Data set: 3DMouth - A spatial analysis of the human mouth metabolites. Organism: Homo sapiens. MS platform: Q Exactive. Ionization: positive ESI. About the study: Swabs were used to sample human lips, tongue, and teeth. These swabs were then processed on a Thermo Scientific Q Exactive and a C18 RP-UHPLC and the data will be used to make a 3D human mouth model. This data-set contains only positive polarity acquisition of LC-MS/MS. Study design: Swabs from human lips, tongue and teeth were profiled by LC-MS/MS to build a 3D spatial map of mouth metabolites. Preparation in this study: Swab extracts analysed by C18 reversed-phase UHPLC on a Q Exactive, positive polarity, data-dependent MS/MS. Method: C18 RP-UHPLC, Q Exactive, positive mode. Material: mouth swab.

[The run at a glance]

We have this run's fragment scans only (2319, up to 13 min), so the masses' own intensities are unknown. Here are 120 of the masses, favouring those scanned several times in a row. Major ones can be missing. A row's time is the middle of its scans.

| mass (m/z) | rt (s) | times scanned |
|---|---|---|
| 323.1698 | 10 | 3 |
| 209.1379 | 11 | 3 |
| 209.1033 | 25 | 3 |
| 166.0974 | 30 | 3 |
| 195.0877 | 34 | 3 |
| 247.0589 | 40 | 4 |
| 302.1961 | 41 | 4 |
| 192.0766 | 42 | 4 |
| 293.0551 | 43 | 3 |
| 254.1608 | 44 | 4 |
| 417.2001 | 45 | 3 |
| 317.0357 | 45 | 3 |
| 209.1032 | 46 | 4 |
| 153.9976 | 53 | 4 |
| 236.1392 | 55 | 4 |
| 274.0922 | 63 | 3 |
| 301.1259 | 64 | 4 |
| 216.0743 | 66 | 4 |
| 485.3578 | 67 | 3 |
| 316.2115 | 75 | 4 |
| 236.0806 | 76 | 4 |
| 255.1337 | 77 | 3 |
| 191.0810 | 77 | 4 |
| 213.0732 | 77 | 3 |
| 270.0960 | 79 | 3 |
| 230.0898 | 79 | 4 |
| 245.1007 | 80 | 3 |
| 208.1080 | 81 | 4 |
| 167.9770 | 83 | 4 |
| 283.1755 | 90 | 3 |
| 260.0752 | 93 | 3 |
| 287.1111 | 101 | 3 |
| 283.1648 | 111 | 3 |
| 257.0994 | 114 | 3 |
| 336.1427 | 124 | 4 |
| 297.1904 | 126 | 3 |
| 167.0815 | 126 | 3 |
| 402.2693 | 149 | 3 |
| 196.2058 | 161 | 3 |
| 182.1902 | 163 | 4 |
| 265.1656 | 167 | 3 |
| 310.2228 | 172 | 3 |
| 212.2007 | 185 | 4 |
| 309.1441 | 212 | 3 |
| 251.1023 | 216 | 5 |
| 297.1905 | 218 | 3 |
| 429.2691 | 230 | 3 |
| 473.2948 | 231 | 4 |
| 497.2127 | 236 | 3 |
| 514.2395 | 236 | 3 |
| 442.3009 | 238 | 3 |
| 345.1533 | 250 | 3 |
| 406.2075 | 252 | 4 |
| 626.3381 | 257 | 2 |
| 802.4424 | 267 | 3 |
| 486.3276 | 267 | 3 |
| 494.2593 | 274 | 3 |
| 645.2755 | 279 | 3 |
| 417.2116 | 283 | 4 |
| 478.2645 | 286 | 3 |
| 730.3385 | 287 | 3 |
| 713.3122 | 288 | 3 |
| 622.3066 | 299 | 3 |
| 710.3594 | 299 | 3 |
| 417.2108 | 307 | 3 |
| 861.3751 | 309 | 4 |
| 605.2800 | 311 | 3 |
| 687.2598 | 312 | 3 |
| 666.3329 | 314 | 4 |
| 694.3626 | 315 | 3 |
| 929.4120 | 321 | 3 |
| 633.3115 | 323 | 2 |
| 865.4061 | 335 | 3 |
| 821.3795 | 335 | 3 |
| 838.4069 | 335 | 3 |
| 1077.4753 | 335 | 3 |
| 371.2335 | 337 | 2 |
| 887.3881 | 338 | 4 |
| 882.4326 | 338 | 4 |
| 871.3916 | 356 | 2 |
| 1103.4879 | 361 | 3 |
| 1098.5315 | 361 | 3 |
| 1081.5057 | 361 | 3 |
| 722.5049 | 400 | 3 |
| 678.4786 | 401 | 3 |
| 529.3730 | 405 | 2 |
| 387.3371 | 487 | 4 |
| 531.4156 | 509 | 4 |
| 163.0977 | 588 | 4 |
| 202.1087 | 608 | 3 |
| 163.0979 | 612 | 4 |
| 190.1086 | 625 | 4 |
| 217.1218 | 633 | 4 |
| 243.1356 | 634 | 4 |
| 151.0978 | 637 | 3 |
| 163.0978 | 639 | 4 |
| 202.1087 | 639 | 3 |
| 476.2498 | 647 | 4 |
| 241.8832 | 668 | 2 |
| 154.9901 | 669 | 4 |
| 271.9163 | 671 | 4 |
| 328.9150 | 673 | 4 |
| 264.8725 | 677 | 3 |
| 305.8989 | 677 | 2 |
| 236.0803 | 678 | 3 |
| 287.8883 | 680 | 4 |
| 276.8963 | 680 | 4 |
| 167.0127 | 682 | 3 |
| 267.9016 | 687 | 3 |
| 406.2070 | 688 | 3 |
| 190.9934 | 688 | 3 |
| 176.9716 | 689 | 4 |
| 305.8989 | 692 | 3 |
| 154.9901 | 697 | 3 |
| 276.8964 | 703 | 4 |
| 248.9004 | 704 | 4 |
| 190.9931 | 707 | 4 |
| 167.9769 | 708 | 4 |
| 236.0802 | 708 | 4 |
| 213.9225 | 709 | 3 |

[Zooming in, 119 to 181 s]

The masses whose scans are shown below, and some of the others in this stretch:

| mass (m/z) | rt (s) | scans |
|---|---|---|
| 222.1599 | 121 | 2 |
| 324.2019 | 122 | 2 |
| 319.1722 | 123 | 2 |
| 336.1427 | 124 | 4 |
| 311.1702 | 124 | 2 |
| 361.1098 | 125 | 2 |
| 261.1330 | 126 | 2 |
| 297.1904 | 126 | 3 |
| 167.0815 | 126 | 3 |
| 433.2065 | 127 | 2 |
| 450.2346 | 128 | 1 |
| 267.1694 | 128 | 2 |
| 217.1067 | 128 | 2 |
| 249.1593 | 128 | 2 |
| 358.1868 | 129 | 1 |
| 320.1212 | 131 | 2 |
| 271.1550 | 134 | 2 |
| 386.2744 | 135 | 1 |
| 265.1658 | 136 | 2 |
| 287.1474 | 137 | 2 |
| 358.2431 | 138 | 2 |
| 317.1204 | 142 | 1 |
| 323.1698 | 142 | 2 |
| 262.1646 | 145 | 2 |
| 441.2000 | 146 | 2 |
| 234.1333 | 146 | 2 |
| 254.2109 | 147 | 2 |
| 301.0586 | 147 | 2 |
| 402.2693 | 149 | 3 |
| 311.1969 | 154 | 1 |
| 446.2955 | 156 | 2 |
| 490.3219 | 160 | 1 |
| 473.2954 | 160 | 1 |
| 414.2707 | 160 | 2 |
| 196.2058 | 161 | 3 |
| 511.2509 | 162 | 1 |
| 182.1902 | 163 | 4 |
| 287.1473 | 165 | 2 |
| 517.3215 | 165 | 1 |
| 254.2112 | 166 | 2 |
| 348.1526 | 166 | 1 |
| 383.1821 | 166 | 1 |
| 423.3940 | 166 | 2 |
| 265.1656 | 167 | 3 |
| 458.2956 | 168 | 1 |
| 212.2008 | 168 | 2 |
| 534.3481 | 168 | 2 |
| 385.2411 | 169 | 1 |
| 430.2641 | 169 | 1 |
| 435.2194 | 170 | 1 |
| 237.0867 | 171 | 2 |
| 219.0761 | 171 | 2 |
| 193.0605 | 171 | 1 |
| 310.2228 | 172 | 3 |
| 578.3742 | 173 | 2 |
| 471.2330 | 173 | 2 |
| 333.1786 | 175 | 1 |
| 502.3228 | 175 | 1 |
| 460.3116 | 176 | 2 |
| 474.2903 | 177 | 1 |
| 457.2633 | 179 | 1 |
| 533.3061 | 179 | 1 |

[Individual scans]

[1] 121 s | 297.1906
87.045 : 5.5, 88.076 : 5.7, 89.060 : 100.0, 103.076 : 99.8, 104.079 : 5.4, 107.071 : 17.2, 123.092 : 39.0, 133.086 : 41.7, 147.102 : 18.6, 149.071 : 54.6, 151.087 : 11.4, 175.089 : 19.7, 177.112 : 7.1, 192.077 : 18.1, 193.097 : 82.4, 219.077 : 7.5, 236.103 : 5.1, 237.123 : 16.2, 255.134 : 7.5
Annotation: Tentatively hexaethylene glycol monomethyl ether, COCCOCCOCCOCCOCCOCCO or a related isomer (C13H28O7, [M+H]+). (p = 0.51).
Chance of each structure for C13H28O7 [M+H]+: hexaethylene glycol monomethyl ether, COCCOCCOCCOCCOCCOCCO: 39% | not listed: 61%
Peak formulas, by exact mass: 87.045 C4H7O2+ | 89.060 C4H9O2+ | 103.076 C5H11O2+ | 107.071 C4H11O3+ | 147.102 C7H15O3+ | 177.112 C8H17O4+

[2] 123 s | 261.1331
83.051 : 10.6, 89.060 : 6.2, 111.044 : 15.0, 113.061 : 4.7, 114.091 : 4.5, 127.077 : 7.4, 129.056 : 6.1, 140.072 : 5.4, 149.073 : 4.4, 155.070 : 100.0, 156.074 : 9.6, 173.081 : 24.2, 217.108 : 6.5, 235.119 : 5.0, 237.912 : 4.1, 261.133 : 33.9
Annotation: Probably not a sample metabolite as such: magnesium adduct ion, MgC12H19N3O2+. (p = 0.65)

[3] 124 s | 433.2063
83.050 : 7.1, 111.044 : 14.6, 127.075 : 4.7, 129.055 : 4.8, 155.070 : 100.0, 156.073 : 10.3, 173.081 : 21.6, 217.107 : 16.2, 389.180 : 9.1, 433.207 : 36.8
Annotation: Tentatively 1,4,7,14,17,20-hexaoxacyclohexacosane-8,13,21,26-tetrone, O=C1CCCCC(=O)OCCOCCOC(=O)CCCCC(=O)OCCOCCO1 (C20H32O10, [M+H]+). (p = 0.67).
Chance of each structure for C20H32O10 [M+H]+: 1,4,7,14,17,20-hexaoxacyclohexacosane-8,13,21,26-tetrone, O=C1CCCCC(=O)OCCOCCOC(=O)CCCCC(=O)OCCOCCO1: 67% | not listed: 33%
Peak formulas, by exact mass: 83.050 C5H7O+ | 111.044 C6H7O2+ | 127.075 C7H11O2+ | 129.055 C6H9O3+ | 173.081 C8H13O4+ | 217.107 C10H17O5+ | 389.180 C18H29O9+ (loss of C2H4O) | 433.207 precursor

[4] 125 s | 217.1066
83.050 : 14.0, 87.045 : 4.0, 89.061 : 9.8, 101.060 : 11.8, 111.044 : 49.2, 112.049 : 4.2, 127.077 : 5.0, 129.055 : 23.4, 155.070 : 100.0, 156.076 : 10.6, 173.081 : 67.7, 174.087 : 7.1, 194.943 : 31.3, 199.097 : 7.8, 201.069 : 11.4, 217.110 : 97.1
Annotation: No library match. Formula candidates: C10H17O5+, score 0.90. If right, neutral C10H16O5, [M+H]+. If C10H17O5+: fragments: 199.097 C10H15O4+, 173.081 C8H13O4+, 129.055 C6H9O3+, 111.044 C6H7O2+, 101.060 C5H9O2+, 83.050 C5H7O+.

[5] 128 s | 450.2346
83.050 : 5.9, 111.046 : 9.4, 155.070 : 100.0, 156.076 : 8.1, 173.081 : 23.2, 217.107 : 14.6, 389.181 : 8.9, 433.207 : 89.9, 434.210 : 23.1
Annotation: [M+NH4]+ of C20H32O10, probably 1,4,7,14,17,20-hexaoxacyclohexacosane-8,13,21,26-tetrone, O=C1CCCCC(=O)OCCOCCOC(=O)CCCCC(=O)OCCOCCO1. (p = 0.74).
Chance of each structure for C20H32O10 [M+NH4]+: 1,4,7,14,17,20-hexaoxacyclohexacosane-8,13,21,26-tetrone, O=C1CCCCC(=O)OCCOCCOC(=O)CCCCC(=O)OCCOCCO1: 74% | not listed: 26%
Peak formulas, by exact mass: 173.081 C8H13O4+ | 217.107 C10H17O5+ | 389.181 C18H29O9+ (loss of C2H7NO) | 433.207 C20H33O10+ (loss of NH3)

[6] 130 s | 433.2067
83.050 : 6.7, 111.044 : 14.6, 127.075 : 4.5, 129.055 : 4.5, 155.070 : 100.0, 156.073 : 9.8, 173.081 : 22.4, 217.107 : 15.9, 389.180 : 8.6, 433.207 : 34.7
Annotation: Tentatively 1,4,7,14,17,20-hexaoxacyclohexacosane-8,13,21,26-tetrone, O=C1CCCCC(=O)OCCOCCOC(=O)CCCCC(=O)OCCOCCO1 (C20H32O10, [M+H]+). (p = 0.67).
Chance of each structure for C20H32O10 [M+H]+: 1,4,7,14,17,20-hexaoxacyclohexacosane-8,13,21,26-tetrone, O=C1CCCCC(=O)OCCOCCOC(=O)CCCCC(=O)OCCOCCO1: 67% | not listed: 33%
Peak formulas, by exact mass: 83.050 C5H7O+ | 111.044 C6H7O2+ | 127.075 C7H11O2+ | 129.055 C6H9O3+ | 173.081 C8H13O4+ | 217.107 C10H17O5+ | 389.180 C18H29O9+ (loss of C2H4O) | 433.207 precursor

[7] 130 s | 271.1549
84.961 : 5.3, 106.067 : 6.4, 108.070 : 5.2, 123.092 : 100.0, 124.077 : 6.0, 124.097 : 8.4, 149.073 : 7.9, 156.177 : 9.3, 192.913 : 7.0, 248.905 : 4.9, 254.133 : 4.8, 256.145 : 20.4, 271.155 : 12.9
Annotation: Best ion formula, uncertain: C15H19N4O+. (p = 0.54).
Chance of each structure for C15H18N4O [M+H]+: 1,3-bis(5-amino-2-methylphenyl)urea, Cc1ccc(N)cc1NC(=O)Nc1cc(N)ccc1C: 23% | 1,3-bis(3-amino-4-methylphenyl)urea, Cc1ccc(NC(=O)Nc2ccc(C)c(N)c2)cc1N: 7% | not listed: 70%
Peak formulas, by exact mass: 123.092 C7H11N2+ | 271.155 precursor

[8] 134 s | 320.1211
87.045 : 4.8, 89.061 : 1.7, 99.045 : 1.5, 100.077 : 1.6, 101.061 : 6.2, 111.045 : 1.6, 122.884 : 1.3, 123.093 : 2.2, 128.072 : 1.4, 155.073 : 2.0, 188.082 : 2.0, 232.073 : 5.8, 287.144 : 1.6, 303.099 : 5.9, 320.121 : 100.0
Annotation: Ion formula C13H19N3NaO5+; adduct and structure open. A better scan would help confirm this.

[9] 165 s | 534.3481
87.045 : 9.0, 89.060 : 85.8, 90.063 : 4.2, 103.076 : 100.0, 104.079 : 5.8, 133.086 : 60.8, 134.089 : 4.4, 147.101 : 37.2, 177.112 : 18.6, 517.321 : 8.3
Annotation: [M+NH4]+ of C23H48O12, probably COCCOCCOCCOCCOCCOCCOCCOCCOCCOCCOCCO. (p = 0.77). Likely class: Organooxygen compounds.
Chance of each structure for C23H48O12 [M+NH4]+: COCCOCCOCCOCCOCCOCCOCCOCCOCCOCCOCCO: 77% | not listed: 23%
Peak formulas, by exact mass: 87.045 C4H7O2+ | 89.060 C4H9O2+ | 103.076 C5H11O2+ (piece *CCOCCOC) | 147.101 C7H15O3+ (piece *CCOCCOCCOC) | 177.112 C8H17O4+ | 517.321 C23H49O12+ (loss of NH3)

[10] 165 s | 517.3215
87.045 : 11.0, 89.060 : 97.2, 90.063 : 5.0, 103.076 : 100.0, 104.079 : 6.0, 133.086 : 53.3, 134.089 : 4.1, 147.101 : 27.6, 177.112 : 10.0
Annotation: Comes out with scan 9, and the two masses fit one molecule, C23H48O12, as [M+NH4]+ there and [M+H]+ here. The ion is then C23H49O12+.
Peak formulas, by exact mass: 87.045 C4H7O2+ | 89.060 C4H9O2+ | 103.076 C5H11O2+ | 147.101 C7H15O3+ | 177.112 C8H17O4+

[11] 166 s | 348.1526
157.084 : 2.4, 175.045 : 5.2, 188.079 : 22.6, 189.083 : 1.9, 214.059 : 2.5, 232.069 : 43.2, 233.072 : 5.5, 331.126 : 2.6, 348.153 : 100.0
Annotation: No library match. Formula candidates: C15H23N3NaO5+, score 0.32.

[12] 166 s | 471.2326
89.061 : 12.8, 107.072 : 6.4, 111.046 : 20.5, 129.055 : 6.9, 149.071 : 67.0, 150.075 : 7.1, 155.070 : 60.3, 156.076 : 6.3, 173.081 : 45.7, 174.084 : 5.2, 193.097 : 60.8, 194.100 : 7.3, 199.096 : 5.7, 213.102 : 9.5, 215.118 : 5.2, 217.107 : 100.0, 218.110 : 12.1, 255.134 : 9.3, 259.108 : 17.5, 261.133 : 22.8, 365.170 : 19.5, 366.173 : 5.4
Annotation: C22H35N2O9+; most likely C22H34N2O9 as [M+H]+. No structure assigned. (p = 0.96).
Peak formulas, by exact mass: 129.055 C6H9O3+ | 149.071 C8H9N2O+ | 173.081 C8H13O4+ | 193.097 C10H13N2O2+ | 199.096 C10H15O4+ | 213.102 C13H13N2O+ | 215.118 C13H15N2O+ | 217.107 C10H17O5+ | 255.134 C12H19N2O4+ | 259.108 C14H15N2O3+ | 261.133 C12H21O6+ | 365.170 C18H25N2O6+

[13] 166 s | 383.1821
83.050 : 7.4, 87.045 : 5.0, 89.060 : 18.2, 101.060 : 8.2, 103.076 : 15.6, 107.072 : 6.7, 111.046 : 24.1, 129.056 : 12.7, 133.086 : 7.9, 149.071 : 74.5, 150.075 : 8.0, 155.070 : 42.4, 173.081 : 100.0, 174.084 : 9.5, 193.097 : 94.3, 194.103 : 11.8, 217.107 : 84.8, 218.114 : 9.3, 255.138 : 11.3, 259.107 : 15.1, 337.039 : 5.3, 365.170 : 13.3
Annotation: C18H27N2O7+; most likely C18H26N2O7 as [M+H]+. No structure assigned. (p = 0.96).
Peak formulas, by exact mass: 83.050 C5H7O+ | 87.045 C4H7O2+ | 89.060 C4H9O2+ | 101.060 C5H9O2+ | 103.076 C5H11O2+ | 149.071 C8H9N2O+ | 173.081 C8H13O4+ | 193.097 C10H13N2O2+ | 194.103 C7H16NO5+ | 217.107 C10H17O5+ | 255.138 C17H19O2+ | 365.170 C18H25N2O6+ (loss of H2O)

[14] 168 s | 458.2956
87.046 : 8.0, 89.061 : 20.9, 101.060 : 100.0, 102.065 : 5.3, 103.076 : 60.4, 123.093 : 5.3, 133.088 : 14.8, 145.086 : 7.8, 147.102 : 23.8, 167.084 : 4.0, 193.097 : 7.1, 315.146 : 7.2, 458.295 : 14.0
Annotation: Ion formula C20H44NO10+; adduct and structure open. A better scan would help confirm this. (p = 0.91).
Peak formulas, by exact mass: 101.060 C5H9O2+ | 103.076 C5H11O2+ | 145.086 C7H13O3+ | 147.102 C7H15O3+ | 458.295 precursor

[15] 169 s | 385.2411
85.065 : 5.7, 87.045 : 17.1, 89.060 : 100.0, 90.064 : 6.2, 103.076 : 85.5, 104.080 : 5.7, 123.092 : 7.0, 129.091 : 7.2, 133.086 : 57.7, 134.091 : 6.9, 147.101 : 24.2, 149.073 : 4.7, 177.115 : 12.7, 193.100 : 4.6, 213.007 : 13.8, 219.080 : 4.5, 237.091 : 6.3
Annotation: Tentatively COCCOCCOCCOCCOCCOCCOCCOCCO (C17H36O9, [M+H]+). (p = 0.52).
Chance of each structure for C17H36O9 [M+H]+: COCCOCCOCCOCCOCCOCCOCCOCCO: 52% | not listed: 48%
Peak formulas, by exact mass: 85.065 C5H9O+ | 89.060 C4H9O2+ | 103.076 C5H11O2+ | 129.091 C7H13O2+ | 147.101 C7H15O3+

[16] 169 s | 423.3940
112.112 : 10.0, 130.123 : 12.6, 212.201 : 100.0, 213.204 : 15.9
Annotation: Ion formula C26H51N2O2+; adduct and structure open. (p = 0.99).
Peak formulas, by exact mass: 112.112 C7H14N+ | 130.123 C7H16NO+ | 212.201 C13H26NO+

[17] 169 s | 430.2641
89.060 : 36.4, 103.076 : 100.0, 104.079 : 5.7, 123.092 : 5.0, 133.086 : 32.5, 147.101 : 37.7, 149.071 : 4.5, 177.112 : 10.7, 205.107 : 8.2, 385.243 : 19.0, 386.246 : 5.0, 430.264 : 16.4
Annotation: C18H40NO10+; most likely C18H36O10 as [M+NH4]+. No structure assigned. (p = 0.92).
Chance of each structure for C18H36O10 [M+NH4]+: COCCOCCOCCOCCOCCOCCOCCOCCOC=O: 8% | COCCOCCOCCOCCOCCOCCOCCOCCC(=O)O: 6% | not listed: 86%
Peak formulas, by exact mass: 89.060 C4H9O2+ | 103.076 C5H11O2+ | 147.101 C7H15O3+ | 177.112 C8H17O4+ | 205.107 C9H17O5+ | 385.243 C17H37O9+ (loss of CH3NO) | 430.264 precursor

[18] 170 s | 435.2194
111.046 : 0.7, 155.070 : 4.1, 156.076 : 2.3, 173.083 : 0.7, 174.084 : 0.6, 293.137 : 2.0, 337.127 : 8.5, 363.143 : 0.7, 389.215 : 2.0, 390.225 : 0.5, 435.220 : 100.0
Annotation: Comes out with scan 17, and the two masses fit one molecule, C18H36O10, as [M+NH4]+ there and [M+Na]+ here. So this ion is probably C18H36NaO10+.
Peak formulas, by exact mass: 389.215 C17H34NaO8+ (loss of CH2O2) | 435.220 precursor

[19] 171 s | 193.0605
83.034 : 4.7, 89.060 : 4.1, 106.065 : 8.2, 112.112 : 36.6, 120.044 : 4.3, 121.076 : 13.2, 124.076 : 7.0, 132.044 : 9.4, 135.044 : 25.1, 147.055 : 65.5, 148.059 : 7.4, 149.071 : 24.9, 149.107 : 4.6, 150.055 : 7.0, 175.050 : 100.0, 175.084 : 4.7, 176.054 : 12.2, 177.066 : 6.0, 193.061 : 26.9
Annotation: C9H9N2O3+; most likely C9H8N2O3 as [M+H]+. No structure assigned. (p = 0.97).
Peak formulas, by exact mass: 106.065 C7H8N+ (loss of C2HNO3) | 120.044 C7H6NO+ (loss of C2H3NO2) | 121.076 C7H9N2+ (loss of C2O3) | 132.044 C8H6NO+ (loss of CH3NO2) | 135.044 C8H7O2+ (loss of CH2N2O) | 147.055 C8H7N2O+ (loss of CH2O2) | 149.071 C8H9N2O+ (loss of CO2) | 150.055 C8H8NO2+ (loss of HNCO) | 175.050 C9H7N2O2+ (loss of H2O) | 193.061 precursor

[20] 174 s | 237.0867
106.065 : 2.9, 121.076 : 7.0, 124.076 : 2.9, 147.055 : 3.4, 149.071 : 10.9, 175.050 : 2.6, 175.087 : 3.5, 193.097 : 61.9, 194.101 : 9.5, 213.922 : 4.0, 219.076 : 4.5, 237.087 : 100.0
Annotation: Ion formula C11H13N2O4+; adduct and structure open. (p = 1.00).
Peak formulas, by exact mass: 106.065 C7H8N+ | 121.076 C7H9N2+ | 124.076 C7H10NO+ | 147.055 C8H7N2O+ (loss of C3H6O3) | 149.071 C8H9N2O+ (loss of C3H4O3) | 175.050 C9H7N2O2+ (loss of C2H6O2) | 175.087 C10H11N2O+ (loss of CH2O3) | 193.097 C10H13N2O2+ (loss of CO2) | 219.076 C11H11N2O3+ (loss of H2O) | 237.087 precursor

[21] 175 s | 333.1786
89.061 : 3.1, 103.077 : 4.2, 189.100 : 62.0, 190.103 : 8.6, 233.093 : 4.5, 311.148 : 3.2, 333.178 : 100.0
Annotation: C16H26N2NaO4+; most likely C16H26N2O4 as [M+Na]+. No structure assigned. Another ion of the same compound would help confirm this. (p = 0.91).
Peak formulas, by exact mass: 189.100 C9H14N2NaO+ | 333.178 precursor

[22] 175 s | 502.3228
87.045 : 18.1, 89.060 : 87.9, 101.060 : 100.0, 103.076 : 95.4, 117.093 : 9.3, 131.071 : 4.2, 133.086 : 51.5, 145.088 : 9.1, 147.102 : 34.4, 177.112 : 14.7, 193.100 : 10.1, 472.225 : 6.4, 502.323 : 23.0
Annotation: C22H48NO11+; most likely C22H44O11 as [M+NH4]+. No structure assigned. (p = 0.98).
Chance of each structure for C22H44O11 [M+NH4]+: CCOC(=O)CCOCCOCCOCCOCCOCCOCCOCCOCCOC: 9% | COCCOCCOCCOCCOCCOCCOCCOCCOCCCC(=O)OC (in silico): 3% | not listed: 88%
Peak formulas, by exact mass: 87.045 C4H7O2+ | 89.060 C4H9O2+ | 101.060 C5H9O2+ | 103.076 C5H11O2+ | 131.071 C6H11O3+ | 147.102 C7H15O3+ | 177.112 C8H17O4+ | 502.323 precursor

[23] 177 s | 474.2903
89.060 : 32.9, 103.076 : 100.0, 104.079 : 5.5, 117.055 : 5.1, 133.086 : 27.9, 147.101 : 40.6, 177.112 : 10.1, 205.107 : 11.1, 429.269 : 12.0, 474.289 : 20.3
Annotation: C20H44NO11+; most likely C20H40O11 as [M+NH4]+. No structure assigned. (p = 0.95).
Chance of each structure for C20H40O11 [M+NH4]+: COCCOCCOCCOCCOCCOCCOCCOCCOCCOC=O: 38% | COCCOCCOCCOCCOCCOCCOCCOCCOCCC(=O)O: 30% | not listed: 32%
Peak formulas, by exact mass: 89.060 C4H9O2+ | 103.076 C5H11O2+ | 117.055 C5H9O3+ | 147.101 C7H15O3+ | 177.112 C8H17O4+ | 205.107 C9H17O5+ | 429.269 C19H41O10+ (loss of CH3NO) | 474.289 precursor

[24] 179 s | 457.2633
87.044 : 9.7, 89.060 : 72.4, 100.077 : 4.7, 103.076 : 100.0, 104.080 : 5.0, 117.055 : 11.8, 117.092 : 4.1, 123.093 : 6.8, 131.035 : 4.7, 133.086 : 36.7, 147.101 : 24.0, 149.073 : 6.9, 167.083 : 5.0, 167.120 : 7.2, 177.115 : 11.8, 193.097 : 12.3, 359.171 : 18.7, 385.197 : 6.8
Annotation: Elutes with scan 23, and together they fit one molecule, C20H40O11, as [M+NH4]+ there and [M+H]+ here. So this ion is probably C20H41O11+.
Chance of each structure for C20H40O11 [M+H]+: COCCOCCOCCOCCOCCOCCOCCOCCOCCC(=O)O: 27% | COCCOCCOCCOCCOCCOCCOCCOCCOCC(=O)OC: 11% | COCCOCCOCCOCCOCCOCCOCCOCCOCCOC=O: 3% | not listed: 59%
Peak formulas, by exact mass: 87.044 C4H7O2+ | 89.060 C4H9O2+ | 103.076 C5H11O2+ | 117.055 C5H9O3+ | 147.101 C7H15O3+ | 359.171 C17H27O8+

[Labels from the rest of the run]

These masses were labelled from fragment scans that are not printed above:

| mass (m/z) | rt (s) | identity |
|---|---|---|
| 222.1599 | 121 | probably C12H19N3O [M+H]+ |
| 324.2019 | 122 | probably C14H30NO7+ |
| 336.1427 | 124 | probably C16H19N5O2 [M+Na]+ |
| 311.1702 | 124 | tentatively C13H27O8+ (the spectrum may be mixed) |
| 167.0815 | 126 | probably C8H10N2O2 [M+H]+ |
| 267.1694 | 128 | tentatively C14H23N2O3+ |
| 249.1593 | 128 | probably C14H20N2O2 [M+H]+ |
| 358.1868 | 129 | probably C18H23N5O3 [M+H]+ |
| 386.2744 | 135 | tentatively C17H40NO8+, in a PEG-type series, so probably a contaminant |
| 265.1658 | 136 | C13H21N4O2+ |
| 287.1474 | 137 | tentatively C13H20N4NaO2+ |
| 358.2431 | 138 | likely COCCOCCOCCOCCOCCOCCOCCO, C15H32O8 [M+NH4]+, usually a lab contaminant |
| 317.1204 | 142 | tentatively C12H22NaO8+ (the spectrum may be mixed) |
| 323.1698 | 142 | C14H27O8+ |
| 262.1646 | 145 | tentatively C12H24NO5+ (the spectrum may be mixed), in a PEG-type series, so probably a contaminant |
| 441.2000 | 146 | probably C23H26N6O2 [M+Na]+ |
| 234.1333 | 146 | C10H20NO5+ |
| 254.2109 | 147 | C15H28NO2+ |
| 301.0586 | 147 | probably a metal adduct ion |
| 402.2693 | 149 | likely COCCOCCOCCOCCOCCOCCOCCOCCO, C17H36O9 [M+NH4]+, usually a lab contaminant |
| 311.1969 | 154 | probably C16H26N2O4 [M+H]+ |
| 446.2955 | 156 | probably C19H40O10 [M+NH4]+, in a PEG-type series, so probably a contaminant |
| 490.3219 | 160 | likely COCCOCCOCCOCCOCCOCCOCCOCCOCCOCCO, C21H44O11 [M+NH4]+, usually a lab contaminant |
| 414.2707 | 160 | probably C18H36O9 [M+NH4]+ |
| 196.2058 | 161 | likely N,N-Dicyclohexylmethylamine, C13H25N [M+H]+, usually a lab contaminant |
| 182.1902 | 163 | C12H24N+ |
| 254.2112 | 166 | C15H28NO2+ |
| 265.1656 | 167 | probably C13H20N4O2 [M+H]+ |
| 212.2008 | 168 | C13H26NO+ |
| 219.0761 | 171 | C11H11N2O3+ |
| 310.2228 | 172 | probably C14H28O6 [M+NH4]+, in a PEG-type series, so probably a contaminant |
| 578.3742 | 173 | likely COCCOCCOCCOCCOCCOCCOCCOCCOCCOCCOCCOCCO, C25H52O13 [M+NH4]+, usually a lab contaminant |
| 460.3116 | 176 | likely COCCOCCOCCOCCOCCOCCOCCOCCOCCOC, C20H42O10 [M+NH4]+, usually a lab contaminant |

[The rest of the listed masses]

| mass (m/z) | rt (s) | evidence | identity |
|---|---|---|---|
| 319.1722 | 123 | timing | probably [M+Na]+ of the molecule that gives 297.1904 (tentatively hexaethylene glycol monomethyl ether or an isomer), usually a lab contaminant |
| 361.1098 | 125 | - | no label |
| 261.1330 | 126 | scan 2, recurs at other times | probably a magnesium adduct ion (perhaps background, or a peak's tail) |
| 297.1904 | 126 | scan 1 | tentatively hexaethylene glycol monomethyl ether or an isomer, C13H28O7 [M+H]+, usually a lab contaminant |
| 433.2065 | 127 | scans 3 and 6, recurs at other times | tentatively 1,4,7,14,17,20-hexaoxacyclohexacosane-8,13,21,26-tetrone, C20H32O10 [M+H]+, usually a lab contaminant (perhaps background, or a peak's tail) |
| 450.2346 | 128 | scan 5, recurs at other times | likely 1,4,7,14,17,20-hexaoxacyclohexacosane-8,13,21,26-tetrone, C20H32O10 [M+NH4]+, usually a lab contaminant (perhaps background, or a peak's tail) |
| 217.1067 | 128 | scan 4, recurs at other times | no label (perhaps background, or a peak's tail) |
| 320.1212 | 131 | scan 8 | probably C13H19N3NaO5+ |
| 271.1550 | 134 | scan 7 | tentatively C15H19N4O+ |
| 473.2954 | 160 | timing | probably [M+H]+ of the molecule that gives 490.3219 (likely COCCOCCOCCOCCOCCOCCOCCOCCOCCOCCO), usually a lab contaminant |
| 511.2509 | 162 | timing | probably [M+K]+ of the molecule that gives 490.3219 (likely COCCOCCOCCOCCOCCOCCOCCOCCOCCOCCO), usually a lab contaminant |
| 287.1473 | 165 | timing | probably [M+Na]+ of the molecule that gives 265.1656 (C13H20N4O2) |
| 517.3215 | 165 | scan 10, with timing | probably [M+H]+ of the molecule that gives 534.3481 (likely COCCOCCOCCOCCOCCOCCOCCOCCOCCOCCOCCO), usually a lab contaminant |
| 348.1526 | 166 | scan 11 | no label |
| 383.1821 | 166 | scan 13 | probably C18H26N2O7 [M+H]+ |
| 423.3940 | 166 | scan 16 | C26H51N2O2+ |
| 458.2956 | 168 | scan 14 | probably C20H44NO10+ |
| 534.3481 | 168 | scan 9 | likely COCCOCCOCCOCCOCCOCCOCCOCCOCCOCCOCCO, C23H48O12 [M+NH4]+, usually a lab contaminant |
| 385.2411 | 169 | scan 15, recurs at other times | tentatively COCCOCCOCCOCCOCCOCCOCCOCCO, C17H36O9 [M+H]+, usually a lab contaminant (perhaps background, or a peak's tail) |
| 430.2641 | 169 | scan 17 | probably C18H36O10 [M+NH4]+, in a PEG-type series, so probably a contaminant |
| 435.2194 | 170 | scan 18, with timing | probably [M+Na]+ of the molecule that gives 430.2641 (C18H36O10), in a PEG-type series, so probably a contaminant |
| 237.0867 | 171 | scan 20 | C11H13N2O4+ |
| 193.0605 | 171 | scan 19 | probably C9H8N2O3 [M+H]+ |
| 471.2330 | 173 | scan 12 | probably C22H34N2O9 [M+H]+ |
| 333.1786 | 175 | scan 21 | probably C16H26N2O4 [M+Na]+ |
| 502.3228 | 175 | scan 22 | probably C22H44O11 [M+NH4]+ |
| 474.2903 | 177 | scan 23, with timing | probably [M+NH4]+ of the molecule that gives 457.2633 (C20H40O11) |
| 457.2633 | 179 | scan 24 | probably C20H40O11 [M+H]+ |
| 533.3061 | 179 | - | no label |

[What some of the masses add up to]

- At 126 s, 2 masses probably come from one molecule, tentatively hexaethylene glycol monomethyl ether or an isomer (C13H28O7), usually a lab contaminant: 297.1904 [M+H]+ and 319.1722 [M+Na]+.
- At 160 s, 3 masses probably come from one molecule, likely COCCOCCOCCOCCOCCOCCOCCOCCOCCOCCO (C21H44O11), usually a lab contaminant: 490.3219 [M+NH4]+, 473.2954 [M+H]+ and 511.2509 [M+K]+.
- At 167 s, 2 masses probably come from one molecule, C13H20N4O2: 265.1656 [M+H]+ and 287.1473 [M+Na]+.
- At 168 s, 2 masses probably come from one molecule, likely COCCOCCOCCOCCOCCOCCOCCOCCOCCOCCOCCO (C23H48O12), usually a lab contaminant: 534.3481 [M+NH4]+ and 517.3215 [M+H]+.
- At 169 s, 2 masses probably come from one molecule, C18H36O10, in a PEG-type series, so probably a contaminant: 430.2641 [M+NH4]+ and 435.2194 [M+Na]+.
- At 179 s, 2 masses probably come from one molecule, C20H40O11: 457.2633 [M+H]+ and 474.2903 [M+NH4]+.